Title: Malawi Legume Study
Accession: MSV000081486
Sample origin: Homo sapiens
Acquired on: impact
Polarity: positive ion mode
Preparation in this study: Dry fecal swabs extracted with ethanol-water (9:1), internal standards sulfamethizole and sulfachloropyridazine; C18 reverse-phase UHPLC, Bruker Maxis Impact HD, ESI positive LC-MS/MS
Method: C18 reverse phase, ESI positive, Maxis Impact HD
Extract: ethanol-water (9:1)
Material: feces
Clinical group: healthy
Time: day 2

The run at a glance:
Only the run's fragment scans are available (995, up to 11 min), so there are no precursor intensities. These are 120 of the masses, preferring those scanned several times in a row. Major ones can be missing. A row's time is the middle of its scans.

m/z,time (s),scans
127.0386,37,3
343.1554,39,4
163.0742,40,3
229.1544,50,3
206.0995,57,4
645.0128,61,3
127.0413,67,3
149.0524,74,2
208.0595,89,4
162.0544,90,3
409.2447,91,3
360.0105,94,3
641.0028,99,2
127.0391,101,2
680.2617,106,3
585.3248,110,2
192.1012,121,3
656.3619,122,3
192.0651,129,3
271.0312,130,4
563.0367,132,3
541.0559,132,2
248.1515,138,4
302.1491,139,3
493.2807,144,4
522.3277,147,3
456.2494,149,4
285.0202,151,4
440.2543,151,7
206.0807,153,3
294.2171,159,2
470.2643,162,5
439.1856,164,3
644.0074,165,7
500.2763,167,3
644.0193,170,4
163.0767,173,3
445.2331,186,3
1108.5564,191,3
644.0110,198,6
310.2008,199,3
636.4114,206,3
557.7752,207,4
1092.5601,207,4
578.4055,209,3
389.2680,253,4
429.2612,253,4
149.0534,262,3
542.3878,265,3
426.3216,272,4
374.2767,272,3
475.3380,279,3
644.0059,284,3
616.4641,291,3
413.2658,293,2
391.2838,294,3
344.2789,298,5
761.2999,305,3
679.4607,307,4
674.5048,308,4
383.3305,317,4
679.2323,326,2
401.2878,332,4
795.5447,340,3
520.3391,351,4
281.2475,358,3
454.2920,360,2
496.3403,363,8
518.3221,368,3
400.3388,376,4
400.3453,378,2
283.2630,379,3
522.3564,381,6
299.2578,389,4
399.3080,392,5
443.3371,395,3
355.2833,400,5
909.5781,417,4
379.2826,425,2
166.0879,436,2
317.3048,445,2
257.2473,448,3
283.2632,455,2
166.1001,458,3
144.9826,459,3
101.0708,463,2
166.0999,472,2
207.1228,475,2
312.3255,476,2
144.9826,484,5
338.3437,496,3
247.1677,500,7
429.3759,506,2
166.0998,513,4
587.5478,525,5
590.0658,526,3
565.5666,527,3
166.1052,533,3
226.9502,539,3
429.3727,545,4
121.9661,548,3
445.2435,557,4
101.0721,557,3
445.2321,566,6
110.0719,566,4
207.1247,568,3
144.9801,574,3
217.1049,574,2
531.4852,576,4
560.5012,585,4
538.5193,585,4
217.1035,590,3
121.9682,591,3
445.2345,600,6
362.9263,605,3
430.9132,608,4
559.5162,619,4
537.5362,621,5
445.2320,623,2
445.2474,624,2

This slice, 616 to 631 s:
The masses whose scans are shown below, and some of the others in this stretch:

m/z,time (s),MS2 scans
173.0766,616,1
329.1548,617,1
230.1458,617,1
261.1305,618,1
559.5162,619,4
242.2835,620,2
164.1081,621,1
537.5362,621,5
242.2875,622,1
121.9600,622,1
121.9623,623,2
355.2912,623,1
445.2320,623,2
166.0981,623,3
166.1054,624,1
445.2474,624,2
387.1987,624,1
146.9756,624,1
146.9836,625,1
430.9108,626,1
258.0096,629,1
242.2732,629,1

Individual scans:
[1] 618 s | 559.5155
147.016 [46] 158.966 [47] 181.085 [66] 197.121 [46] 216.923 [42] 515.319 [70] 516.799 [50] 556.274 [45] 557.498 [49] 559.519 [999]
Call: Ion formula probably C34H68N2NaO2+. Another ion of the same compound would help confirm this.

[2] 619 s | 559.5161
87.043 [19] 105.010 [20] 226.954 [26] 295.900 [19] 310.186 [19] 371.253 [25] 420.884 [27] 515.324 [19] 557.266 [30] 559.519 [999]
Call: Ion formula probably C34H68N2NaO2+. Another ion of the same compound would help confirm this.

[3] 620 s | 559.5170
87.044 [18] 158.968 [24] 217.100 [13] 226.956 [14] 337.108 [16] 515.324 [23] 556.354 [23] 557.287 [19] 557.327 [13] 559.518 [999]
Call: Ion formula probably C34H68N2NaO2+. Another ion of the same compound would help confirm this.

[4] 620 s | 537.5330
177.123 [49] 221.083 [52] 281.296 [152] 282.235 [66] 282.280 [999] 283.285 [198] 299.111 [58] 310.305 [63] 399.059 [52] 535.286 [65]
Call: [M+H]+ of C34H68N2O2; a weak lead is N-[2-(hexadecanoylamino)ethyl]hexadecanamide, CCCCCCCCCCCCCCCC(=O)NCCNC(=O)CCCCCCCCCCCCCCC or something close to it. Class: Fatty Acyls. A better scan would help confirm this.
Peak assignments: 282.280 = C18H36NO+; 281.296 = C18H37N2+

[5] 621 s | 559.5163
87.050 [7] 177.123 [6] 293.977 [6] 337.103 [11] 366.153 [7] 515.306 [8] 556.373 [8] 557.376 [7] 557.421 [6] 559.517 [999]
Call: Comes out with scan 4, and together they fit one molecule, C34H68N2O2, as [M+H]+ there and [M+Na]+ here. That would make the ion C34H68N2NaO2+.

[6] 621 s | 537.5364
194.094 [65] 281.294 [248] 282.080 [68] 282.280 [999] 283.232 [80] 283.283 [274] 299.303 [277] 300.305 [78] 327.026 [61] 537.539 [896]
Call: [M+H]+ of C34H68N2O2; a weak lead is N-[2-(hexadecanoylamino)ethyl]hexadecanamide, CCCCCCCCCCCCCCCC(=O)NCCNC(=O)CCCCCCCCCCCCCCC or something close to it. A better scan would help confirm this.
Peak assignments: 537.539 = precursor; 282.280 = C18H36NO+; 281.294 = C18H37N2+

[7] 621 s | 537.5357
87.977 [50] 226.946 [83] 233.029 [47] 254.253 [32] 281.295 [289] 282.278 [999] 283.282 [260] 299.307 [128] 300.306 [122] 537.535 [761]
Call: [M+H]+ of C34H68N2O2; a weak lead is N-[2-(hexadecanoylamino)ethyl]hexadecanamide, CCCCCCCCCCCCCCCC(=O)NCCNC(=O)CCCCCCCCCCCCCCC or something close to it. A better scan would help confirm this.
Peak assignments: 537.535 = precursor; 299.307 = C18H39N2O+; 282.278 = C18H36NO+; 281.295 = C18H37N2+

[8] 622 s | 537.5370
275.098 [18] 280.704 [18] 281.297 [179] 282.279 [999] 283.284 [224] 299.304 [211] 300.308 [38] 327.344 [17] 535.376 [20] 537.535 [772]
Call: [M+H]+ of C34H68N2O2; a weak lead is N-[2-(hexadecanoylamino)ethyl]hexadecanamide, CCCCCCCCCCCCCCCC(=O)NCCNC(=O)CCCCCCCCCCCCCCC or something close to it. A better scan would help confirm this.
Peak assignments: 537.535 = precursor; 299.304 = C18H39N2O+; 282.279 = C18H36NO+; 281.297 = C18H37N2+

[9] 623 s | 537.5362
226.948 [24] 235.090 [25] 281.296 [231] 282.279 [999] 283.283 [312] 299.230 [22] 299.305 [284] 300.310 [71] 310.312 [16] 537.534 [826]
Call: [M+H]+ of C34H68N2O2; a weak lead is N-[2-(hexadecanoylamino)ethyl]hexadecanamide, CCCCCCCCCCCCCCCC(=O)NCCNC(=O)CCCCCCCCCCCCCCC or something close to it. Class: Fatty Acyls.
Peak assignments: 537.534 = precursor; 299.305 = C18H39N2O+; 282.279 = C18H36NO+; 281.296 = C18H37N2+

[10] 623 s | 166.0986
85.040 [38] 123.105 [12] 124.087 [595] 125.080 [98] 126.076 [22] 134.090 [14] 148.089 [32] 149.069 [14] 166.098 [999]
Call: C8H12N3O+; most likely C8H11N3O as [M+H]+. No structure assigned. A better scan would help confirm this.
Peak assignments: 166.098 = precursor; 124.087 = C6H10N3+ (C2H2O lost); 85.040 = C3H5N2O+ (C5H7N lost)
Candidates for C8H11N3O [M+H]+, with the chance of each: N-(2,5-dimethylpyrimidin-4-yl)acetamide, CC(=O)Nc1nc(C)ncc1C (in silico): 7%; CC(=O)Nc1cnc(C)nc1C (in silico): 3%; CC(=O)Nc1nc(C)cnc1C (in silico): 3%; not listed: 87%

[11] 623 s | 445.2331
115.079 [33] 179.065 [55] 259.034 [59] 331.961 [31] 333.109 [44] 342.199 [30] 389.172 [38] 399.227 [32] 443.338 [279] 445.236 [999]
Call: Mass differences fit CH2O2 to 399.227, C4H8 to 389.172.

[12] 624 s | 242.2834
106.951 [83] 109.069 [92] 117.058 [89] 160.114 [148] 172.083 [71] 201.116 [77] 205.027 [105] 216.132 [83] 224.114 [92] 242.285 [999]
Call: Ion formula C16H36N+; adduct and structure open. A better scan would help confirm this.

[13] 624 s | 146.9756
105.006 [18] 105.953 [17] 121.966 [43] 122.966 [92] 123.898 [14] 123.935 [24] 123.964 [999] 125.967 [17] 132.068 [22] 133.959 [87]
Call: Reads as inorganic or metal-containing ion.

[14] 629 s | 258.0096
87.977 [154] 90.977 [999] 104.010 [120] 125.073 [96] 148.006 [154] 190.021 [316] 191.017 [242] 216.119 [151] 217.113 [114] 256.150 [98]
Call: Reads as inorganic or metal-containing ion. A better scan would help confirm this.

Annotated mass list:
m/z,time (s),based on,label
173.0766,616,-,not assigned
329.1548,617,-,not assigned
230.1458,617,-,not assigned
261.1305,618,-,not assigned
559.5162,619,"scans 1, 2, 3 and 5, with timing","probably [M+Na]+ of the molecule that gives 537.5362 (tentatively N-[2-(hexadecanoylamino)ethyl]hexadecanamide or an isomer), usually a lab contaminant"
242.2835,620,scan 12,probably C16H36N+
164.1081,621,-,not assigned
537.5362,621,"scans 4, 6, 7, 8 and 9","tentatively N-[2-(hexadecanoylamino)ethyl]hexadecanamide or an isomer, C34H68N2O2 [M+H]+, usually a lab contaminant"
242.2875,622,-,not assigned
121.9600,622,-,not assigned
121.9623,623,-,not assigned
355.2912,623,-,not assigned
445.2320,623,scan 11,not assigned
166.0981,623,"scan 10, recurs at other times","probably C8H11N3O [M+H]+ (perhaps background, or a peak's tail)"
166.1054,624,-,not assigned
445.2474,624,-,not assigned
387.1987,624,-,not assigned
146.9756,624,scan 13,probably an inorganic or metal-containing ion
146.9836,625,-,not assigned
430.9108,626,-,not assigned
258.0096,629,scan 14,probably an inorganic or metal-containing ion
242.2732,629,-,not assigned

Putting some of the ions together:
- At 621 s, 2 masses probably come from one molecule, tentatively N-[2-(hexadecanoylamino)ethyl]hexadecanamide or an isomer (C34H68N2O2), usually a lab contaminant: 537.5362 [M+H]+ and 559.5162 [M+Na]+.